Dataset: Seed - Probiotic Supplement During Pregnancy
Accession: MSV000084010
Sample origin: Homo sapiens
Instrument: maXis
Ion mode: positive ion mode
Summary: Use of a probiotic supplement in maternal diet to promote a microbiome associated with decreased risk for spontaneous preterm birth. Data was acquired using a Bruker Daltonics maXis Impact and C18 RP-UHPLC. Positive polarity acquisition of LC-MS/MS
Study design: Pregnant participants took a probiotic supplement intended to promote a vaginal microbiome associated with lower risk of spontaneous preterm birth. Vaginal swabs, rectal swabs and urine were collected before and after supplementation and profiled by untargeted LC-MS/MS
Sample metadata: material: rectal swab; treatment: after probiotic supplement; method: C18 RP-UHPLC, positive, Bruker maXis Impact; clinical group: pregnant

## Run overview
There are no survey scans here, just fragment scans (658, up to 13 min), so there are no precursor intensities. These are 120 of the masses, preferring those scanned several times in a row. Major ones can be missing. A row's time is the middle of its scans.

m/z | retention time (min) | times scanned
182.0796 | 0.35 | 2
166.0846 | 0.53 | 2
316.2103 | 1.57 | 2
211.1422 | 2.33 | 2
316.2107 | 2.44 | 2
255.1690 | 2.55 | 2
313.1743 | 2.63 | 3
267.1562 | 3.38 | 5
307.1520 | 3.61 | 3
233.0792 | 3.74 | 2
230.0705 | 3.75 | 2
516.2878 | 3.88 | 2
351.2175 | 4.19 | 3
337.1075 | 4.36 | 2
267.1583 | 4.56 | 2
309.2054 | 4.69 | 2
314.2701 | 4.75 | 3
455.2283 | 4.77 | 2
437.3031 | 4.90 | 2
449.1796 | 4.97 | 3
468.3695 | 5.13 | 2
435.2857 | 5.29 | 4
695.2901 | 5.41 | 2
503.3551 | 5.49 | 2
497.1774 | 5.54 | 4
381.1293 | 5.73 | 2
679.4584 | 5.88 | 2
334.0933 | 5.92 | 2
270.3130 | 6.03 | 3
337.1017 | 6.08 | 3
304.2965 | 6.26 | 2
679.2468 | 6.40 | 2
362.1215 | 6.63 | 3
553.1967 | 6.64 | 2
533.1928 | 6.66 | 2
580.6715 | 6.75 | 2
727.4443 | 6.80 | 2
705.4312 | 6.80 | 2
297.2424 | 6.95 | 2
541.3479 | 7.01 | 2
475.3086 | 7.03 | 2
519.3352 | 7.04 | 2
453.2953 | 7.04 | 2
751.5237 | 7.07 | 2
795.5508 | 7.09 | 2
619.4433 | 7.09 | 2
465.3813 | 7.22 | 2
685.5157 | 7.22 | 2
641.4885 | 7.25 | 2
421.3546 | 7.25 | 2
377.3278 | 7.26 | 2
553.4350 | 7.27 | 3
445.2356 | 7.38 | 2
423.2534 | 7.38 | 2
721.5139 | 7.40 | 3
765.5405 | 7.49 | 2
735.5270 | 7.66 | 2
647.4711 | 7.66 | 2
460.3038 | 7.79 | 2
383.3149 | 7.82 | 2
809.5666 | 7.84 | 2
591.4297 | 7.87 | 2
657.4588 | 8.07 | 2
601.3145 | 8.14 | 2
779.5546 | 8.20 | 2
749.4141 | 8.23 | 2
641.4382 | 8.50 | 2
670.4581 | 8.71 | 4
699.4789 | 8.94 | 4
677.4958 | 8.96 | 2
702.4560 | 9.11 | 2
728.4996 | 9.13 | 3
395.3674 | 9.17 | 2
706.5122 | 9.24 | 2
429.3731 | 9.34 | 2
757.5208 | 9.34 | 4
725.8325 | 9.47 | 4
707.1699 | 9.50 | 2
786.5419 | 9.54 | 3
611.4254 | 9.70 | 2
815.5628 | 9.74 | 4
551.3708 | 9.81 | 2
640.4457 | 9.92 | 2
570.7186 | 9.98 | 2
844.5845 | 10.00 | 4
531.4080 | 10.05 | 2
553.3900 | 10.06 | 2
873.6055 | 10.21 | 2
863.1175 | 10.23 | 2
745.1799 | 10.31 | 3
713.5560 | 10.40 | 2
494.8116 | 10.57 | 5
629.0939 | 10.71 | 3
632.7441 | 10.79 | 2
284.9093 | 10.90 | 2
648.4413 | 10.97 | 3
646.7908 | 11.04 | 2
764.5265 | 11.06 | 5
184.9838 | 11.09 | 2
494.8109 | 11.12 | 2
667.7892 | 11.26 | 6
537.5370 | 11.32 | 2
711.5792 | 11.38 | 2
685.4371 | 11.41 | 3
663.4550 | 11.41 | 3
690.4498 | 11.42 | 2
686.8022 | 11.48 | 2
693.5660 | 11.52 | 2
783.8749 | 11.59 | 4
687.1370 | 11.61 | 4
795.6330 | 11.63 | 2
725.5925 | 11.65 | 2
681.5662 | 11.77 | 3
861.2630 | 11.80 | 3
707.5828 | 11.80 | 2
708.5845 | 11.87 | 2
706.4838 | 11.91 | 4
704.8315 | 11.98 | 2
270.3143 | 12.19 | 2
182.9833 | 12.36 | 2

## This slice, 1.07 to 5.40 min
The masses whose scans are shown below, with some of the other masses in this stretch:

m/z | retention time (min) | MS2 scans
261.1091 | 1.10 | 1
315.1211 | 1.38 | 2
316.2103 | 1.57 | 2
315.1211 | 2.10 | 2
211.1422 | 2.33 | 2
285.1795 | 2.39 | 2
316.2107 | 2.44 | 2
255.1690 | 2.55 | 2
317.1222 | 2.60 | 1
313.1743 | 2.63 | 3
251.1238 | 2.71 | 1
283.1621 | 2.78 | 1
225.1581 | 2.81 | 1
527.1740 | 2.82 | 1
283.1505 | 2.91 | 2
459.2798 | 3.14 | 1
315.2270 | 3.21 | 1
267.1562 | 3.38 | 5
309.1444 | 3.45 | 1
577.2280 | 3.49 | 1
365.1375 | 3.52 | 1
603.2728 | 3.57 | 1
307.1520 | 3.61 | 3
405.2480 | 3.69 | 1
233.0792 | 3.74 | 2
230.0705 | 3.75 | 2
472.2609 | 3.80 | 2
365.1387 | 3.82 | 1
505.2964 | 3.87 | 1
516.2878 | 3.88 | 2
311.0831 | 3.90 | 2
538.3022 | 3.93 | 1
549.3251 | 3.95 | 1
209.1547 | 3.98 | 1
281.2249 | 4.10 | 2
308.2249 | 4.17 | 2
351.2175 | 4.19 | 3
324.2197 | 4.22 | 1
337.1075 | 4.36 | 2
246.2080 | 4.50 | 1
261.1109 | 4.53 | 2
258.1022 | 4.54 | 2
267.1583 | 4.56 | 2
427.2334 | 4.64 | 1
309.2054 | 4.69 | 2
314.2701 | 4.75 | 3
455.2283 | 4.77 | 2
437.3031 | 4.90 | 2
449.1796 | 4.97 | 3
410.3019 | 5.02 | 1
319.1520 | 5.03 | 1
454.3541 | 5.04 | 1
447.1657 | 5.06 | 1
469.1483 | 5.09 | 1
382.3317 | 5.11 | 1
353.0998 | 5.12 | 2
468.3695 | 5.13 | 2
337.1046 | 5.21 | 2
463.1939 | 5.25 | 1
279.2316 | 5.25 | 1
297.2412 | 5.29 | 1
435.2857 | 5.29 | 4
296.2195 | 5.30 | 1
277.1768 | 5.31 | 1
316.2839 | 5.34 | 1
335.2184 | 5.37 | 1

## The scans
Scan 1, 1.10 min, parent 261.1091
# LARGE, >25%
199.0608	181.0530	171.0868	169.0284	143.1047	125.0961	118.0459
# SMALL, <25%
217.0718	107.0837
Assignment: Not annotated.

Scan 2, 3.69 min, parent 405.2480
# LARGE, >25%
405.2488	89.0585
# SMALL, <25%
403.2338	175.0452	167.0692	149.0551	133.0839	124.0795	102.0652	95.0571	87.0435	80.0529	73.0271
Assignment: By mass alone: 89.0585 C4H9O2+, 87.0435 C4H7O2+, 73.0271 C3H5O2+. Commonly read as 89.0585 (polyethylene glycol unit), though other structures fit.

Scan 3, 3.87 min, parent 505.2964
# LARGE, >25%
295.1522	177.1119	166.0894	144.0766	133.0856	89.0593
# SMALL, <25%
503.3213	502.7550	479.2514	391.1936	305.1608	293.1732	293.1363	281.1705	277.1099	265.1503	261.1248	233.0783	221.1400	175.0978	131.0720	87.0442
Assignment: By mass alone: 89.0593 C4H9O2+, 87.0442 C4H7O2+. Commonly read as 89.0593 (polyethylene glycol unit), though other structures fit.

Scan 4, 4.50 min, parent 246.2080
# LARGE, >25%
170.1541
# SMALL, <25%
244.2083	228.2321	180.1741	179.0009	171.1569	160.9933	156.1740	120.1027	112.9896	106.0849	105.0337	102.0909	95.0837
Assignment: C13H28NO3+; most likely C13H27NO3 as [M+H]+. No structure assigned.
Peak assignments:
  m/z 170.1541 C10H20NO+ loss of C3H8O2
  m/z 156.1740 C10H22N+ loss of C3H6O3
  m/z 106.0849 C4H12NO2+
  m/z 102.0909 C5H12NO+

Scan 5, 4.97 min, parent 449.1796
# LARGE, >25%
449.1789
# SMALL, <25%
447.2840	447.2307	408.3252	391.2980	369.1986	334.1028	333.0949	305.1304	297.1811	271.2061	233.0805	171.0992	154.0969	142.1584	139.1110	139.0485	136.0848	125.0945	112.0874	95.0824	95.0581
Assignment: Ion formula probably C21H30NaO9+. A better scan would help confirm this.
Peak assignments:
  m/z 449.1789 C21H30NaO9+ precursor
  m/z 333.0949 C15H18NaO7+
  m/z 297.1811 C18H26NaO2+
  m/z 171.0992 C7H16NaO3+

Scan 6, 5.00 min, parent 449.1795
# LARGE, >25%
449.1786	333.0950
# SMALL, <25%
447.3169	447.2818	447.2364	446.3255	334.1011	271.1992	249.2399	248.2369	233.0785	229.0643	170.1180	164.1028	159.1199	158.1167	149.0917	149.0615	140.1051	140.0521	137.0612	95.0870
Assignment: Ion formula probably C21H30NaO9+. A better scan would help confirm this.

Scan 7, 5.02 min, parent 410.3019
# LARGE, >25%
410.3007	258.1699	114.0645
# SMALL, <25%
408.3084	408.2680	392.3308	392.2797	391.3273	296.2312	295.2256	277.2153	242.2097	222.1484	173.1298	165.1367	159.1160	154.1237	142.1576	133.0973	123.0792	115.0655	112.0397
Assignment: By mass alone: 142.1576 C9H20N+, 114.0645 C4H8N3O+. Tentative formulas, best first: C22H40N3O4+ 0.22.

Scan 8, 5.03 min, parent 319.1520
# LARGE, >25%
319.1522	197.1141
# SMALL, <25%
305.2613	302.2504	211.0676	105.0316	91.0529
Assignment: Ion formula C16H24NaO5+; adduct and structure open. A better scan would help confirm this.
Peak assignments:
  m/z 319.1522 C16H24NaO5+ precursor
  m/z 197.1141 C9H18NaO3+
  m/z 105.0316 C5H6NaO+

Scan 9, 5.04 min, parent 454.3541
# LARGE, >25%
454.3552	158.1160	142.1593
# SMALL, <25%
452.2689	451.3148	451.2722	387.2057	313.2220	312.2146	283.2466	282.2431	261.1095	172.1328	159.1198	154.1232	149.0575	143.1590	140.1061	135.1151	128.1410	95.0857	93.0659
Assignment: Tentative formulas, best first: C26H48NO5+ 0.62. Assuming C26H48NO5+: fragment formulas: 312.2146 C17H30NO4+, 282.2431 C17H32NO2+, 172.1328 C9H18NO2+, 158.1160 C8H16NO2+, 154.1232 C9H16NO+, 142.1593 C9H20N+, 140.1061 C8H14NO+, 135.1151 C10H15+, 95.0857 C7H11+.

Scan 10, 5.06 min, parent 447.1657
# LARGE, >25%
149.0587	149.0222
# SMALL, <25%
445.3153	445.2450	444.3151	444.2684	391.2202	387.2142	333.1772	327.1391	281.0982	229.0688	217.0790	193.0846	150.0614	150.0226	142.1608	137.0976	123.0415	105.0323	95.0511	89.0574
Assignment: Ion formula probably C23H27O9+. Class: Benzene and substituted derivatives.
Peak assignments:
  m/z 149.0587 C9H9O2+
  m/z 149.0222 C8H5O3+
  m/z 105.0323 C7H5O+
Possible structures for C23H26O9 [M+H]+ (probability):
  O=C(OCCOCCOCCOCCOC(=O)c1ccccc1C(=O)O)c1ccccc1 (in silico), p=13%
  O=C(OCCOCCOC(=O)c1ccccc1C(=O)OCCOCCO)c1ccccc1 (in silico), p=6%
  none of these, p=81%

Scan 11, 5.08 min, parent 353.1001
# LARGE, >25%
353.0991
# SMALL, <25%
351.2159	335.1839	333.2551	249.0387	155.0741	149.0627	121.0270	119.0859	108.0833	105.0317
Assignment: Ion formula probably C18H18NaO6+. A better scan would help confirm this.

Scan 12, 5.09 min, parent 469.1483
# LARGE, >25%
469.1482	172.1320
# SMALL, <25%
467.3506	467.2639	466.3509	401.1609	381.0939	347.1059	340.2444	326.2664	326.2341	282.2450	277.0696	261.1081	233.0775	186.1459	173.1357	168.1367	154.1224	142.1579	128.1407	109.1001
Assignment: Ion formula probably C23H26NaO9+. Another ion of the same compound would help confirm this.

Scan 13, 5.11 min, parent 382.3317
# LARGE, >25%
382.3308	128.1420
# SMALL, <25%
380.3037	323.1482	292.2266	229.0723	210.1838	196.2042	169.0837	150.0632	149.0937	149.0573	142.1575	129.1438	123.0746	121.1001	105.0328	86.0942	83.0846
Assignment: Tentative formulas, best first: C23H44NO3+ 0.69. If right, neutral C23H43NO3, [M+H]+. Assuming C23H44NO3+: peaks explained: 210.1838 C13H24NO+, 196.2042 C13H26N+, 142.1575 C9H20N+, 128.1420 C8H18N+, 121.1001 C9H13+.

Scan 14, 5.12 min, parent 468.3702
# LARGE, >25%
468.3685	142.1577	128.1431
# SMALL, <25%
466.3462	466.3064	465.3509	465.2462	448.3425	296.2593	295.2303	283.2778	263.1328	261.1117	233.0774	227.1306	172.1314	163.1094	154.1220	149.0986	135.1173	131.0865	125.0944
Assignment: By mass alone: 142.1577 C9H20N+, 128.1431 C8H18N+.

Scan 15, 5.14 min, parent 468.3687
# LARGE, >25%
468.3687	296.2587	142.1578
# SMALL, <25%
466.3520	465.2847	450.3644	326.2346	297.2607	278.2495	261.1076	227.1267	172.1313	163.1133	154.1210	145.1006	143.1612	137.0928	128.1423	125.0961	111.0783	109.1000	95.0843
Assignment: By mass alone: 142.1578 C9H20N+, 128.1423 C8H18N+.

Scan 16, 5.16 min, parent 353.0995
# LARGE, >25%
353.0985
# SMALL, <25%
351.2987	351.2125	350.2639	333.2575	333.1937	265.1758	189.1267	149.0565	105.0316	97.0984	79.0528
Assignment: Ion formula probably C18H18NaO6+. A better scan would help confirm this.

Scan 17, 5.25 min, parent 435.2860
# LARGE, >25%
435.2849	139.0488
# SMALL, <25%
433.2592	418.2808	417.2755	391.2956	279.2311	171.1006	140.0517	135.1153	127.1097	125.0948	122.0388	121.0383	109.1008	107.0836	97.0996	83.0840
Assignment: C24H39N2O5+; most likely C24H38N2O5 as [M+H]+. No structure assigned.
Peak assignments:
  m/z 435.2849 C24H39N2O5+ precursor
  m/z 417.2755 C24H37N2O4+ loss of H2O
  m/z 139.0488 C6H7N2O2+
  m/z 125.0948 C8H13O+
  m/z 121.0383 C6H5N2O+
  m/z 97.0996 C7H13+
Possible structures for C24H38N2O5 [M+H]+ (probability):
  O=C(O)CCCCCCCCCCCCCCCCC(=O)Nc1ncccc1C(=O)O (in silico), p=11%
  none of these, p=89%

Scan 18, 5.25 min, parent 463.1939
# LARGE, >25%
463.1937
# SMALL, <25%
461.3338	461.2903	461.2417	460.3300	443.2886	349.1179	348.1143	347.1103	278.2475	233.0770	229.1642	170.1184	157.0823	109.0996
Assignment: C22H32NaO9+; most likely C22H32O9 as [M+Na]+. No structure assigned. A better scan would help confirm this.
Peak assignments:
  m/z 463.1937 C22H32NaO9+ precursor
  m/z 347.1103 C16H20NaO7+
  m/z 233.0770 C11H14NaO4+
  m/z 157.0823 C6H14NaO3+

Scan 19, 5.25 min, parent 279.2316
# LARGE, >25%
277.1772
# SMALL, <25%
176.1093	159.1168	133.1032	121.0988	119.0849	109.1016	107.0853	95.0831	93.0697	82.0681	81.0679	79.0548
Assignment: Ion formula probably C18H31O2+. A better scan would help confirm this. Some main peaks are unassigned, so the spectrum may be mixed.

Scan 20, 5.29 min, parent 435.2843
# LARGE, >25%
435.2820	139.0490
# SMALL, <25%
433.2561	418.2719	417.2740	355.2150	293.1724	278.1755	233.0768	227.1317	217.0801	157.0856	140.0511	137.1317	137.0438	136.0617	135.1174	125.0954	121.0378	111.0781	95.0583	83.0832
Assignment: Ion formula probably C24H39N2O5+. A better scan would help confirm this.
Peak assignments:
  m/z 435.2820 C24H39N2O5+ precursor
  m/z 417.2740 C24H37N2O4+ loss of H2O
  m/z 278.1755 C16H24NO3+
  m/z 157.0856 C8H13O3+
  m/z 139.0490 C6H7N2O2+
  m/z 137.0438 C4H9O5+
  m/z 136.0617 C4H10NO4+
  m/z 135.1174 C10H15+
  m/z 125.0954 C8H13O+

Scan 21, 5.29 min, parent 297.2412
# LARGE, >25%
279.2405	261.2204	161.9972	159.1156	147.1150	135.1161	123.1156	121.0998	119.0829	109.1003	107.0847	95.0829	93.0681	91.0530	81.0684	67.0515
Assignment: Ion formula C18H33O3+; adduct and structure open.
Peak assignments:
  m/z 261.2204 C18H29O+ loss of 2 H2O
  m/z 159.1156 C12H15+
  m/z 135.1161 C10H15+
  m/z 123.1156 C9H15+
  m/z 121.0998 C9H13+
  m/z 109.1003 C8H13+
  m/z 107.0847 C8H11+
  m/z 91.0530 C7H7+
  m/z 81.0684 C6H9+

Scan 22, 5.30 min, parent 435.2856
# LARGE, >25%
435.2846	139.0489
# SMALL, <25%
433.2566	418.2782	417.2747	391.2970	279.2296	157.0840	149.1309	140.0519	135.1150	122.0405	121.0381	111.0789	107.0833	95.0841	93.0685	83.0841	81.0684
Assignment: C24H39N2O5+; most likely C24H38N2O5 as [M+H]+. No structure assigned.
Peak assignments:
  m/z 435.2846 C24H39N2O5+ precursor
  m/z 417.2747 C24H37N2O4+ loss of H2O
  m/z 139.0489 C6H7N2O2+
  m/z 121.0381 C6H5N2O+
  m/z 111.0789 C7H11O+
  m/z 83.0841 C6H11+

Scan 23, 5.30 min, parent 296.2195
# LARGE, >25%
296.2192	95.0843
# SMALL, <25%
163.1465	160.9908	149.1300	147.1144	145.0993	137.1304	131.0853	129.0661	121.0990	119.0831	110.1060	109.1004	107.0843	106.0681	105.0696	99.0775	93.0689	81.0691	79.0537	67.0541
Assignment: C15H31NNaO3+; most likely C15H31NO3 as [M+Na]+. No structure assigned. Another ion of the same compound would help confirm this.
Peak assignments:
  m/z 296.2192 C15H31NNaO3+ precursor
  m/z 131.0853 C10H11+
  m/z 105.0696 C8H9+
  m/z 67.0541 C5H7+

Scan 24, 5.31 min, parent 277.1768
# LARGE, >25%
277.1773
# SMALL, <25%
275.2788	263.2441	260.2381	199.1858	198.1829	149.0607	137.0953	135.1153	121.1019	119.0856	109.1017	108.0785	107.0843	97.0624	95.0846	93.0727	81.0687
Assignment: Ion formula probably C15H26NaO3+. A better scan would help confirm this.
Peak assignments:
  m/z 277.1773 C15H26NaO3+ precursor
  m/z 121.1019 C9H13+
  m/z 119.0856 C9H11+
  m/z 109.1017 C8H13+
  m/z 97.0624 C4H10NaO+
Possible structures for C15H26O3 [M+Na]+ (probability):
  15-hydroxyculmorin, CC1(CO)CCCC2(C)C3C(O)CC2(C)C(O)C31, p=7%
  5-hydroxyculmorin, CC1(C)C(O)CCC2(C)C3C(O)CC2(C)C(O)C31, p=3%
  none of these, p=90%

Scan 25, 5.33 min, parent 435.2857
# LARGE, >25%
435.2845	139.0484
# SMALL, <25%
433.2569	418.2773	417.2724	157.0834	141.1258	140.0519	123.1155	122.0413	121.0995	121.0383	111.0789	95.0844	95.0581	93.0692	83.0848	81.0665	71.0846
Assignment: C24H39N2O5+; most likely C24H38N2O5 as [M+H]+. No structure assigned.
Peak assignments:
  m/z 435.2845 C24H39N2O5+ precursor
  m/z 417.2724 C24H37N2O4+ loss of H2O
  m/z 141.1258 C9H17O+
  m/z 121.0383 C6H5N2O+
Possible structures for C24H38N2O5 [M+H]+ (probability):
  O=C(O)CCCCCCCCCCCCCCCCC(=O)Nc1ncccc1C(=O)O (in silico), p=11%
  none of these, p=89%

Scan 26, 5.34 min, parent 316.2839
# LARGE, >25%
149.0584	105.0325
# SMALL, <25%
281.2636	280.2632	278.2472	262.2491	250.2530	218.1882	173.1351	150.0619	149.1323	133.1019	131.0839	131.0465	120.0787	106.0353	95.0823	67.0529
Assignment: Ion formula C18H38NO3+; adduct and structure open. A better scan would help confirm this.

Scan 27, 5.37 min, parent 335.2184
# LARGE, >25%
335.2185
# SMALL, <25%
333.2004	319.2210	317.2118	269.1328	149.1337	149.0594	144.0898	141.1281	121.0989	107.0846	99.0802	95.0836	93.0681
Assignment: Ion formula probably C20H31O4+. A better scan would help confirm this.

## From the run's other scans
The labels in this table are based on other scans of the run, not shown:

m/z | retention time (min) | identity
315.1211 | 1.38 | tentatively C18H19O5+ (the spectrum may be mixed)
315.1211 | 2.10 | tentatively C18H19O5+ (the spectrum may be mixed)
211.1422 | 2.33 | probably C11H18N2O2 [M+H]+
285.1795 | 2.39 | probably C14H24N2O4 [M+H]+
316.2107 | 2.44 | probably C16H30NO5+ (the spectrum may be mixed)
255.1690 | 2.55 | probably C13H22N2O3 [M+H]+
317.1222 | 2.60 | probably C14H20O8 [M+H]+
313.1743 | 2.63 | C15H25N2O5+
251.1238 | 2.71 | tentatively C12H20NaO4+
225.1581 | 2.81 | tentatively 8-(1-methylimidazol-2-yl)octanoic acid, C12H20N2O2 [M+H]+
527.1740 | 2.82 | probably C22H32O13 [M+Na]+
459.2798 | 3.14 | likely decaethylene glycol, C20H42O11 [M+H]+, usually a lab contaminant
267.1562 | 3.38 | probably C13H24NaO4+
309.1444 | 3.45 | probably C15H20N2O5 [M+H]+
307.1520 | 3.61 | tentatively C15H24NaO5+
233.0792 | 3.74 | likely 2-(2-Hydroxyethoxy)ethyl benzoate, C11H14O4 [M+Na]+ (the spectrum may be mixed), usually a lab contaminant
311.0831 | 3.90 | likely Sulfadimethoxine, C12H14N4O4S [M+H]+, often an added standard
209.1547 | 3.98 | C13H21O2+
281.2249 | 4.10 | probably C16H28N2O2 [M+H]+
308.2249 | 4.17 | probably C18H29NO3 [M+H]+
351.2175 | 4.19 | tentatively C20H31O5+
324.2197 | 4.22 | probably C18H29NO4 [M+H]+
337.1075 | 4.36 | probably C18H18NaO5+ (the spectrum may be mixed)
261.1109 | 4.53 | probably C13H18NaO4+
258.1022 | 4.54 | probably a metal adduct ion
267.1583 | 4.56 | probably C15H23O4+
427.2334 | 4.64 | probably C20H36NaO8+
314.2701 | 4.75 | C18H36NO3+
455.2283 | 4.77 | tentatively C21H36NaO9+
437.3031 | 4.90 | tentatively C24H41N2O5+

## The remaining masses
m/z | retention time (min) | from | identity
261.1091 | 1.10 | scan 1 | unassigned
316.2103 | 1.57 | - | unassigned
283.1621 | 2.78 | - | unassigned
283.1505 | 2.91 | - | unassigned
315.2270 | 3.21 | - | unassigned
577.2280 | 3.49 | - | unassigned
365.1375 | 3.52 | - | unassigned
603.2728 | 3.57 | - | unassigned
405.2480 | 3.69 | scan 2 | unassigned
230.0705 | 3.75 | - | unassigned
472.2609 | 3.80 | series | probably a PEG-type polymer or detergent, in a series 44.026 Da apart in neutral mass
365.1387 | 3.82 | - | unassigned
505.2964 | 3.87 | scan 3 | unassigned
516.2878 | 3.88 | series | probably a PEG-type polymer or detergent, in a series 44.026 Da apart in neutral mass
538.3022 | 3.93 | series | probably a PEG-type polymer or detergent, in a series 44.026 Da apart in neutral mass
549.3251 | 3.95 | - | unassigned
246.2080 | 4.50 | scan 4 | probably C13H27NO3 [M+H]+
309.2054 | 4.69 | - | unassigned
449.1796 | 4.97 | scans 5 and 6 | tentatively C21H30NaO9+
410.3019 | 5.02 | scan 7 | unassigned
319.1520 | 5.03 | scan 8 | probably C16H24NaO5+
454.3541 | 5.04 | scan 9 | unassigned
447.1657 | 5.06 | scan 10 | tentatively C23H27O9+
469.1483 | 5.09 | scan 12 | tentatively C23H26NaO9+
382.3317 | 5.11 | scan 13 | unassigned
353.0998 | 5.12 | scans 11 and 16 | tentatively C18H18NaO6+
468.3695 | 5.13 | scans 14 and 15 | unassigned
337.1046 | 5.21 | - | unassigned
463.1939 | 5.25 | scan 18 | probably C22H32O9 [M+Na]+
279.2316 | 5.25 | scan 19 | tentatively C18H31O2+ (the spectrum may be mixed)
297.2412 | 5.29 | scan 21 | C18H33O3+
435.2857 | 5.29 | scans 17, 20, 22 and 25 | probably C24H38N2O5 [M+H]+
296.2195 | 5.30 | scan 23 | probably C15H31NO3 [M+Na]+
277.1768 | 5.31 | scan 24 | tentatively C15H26NaO3+
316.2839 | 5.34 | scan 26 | probably C18H38NO3+
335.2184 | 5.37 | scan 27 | tentatively C20H31O4+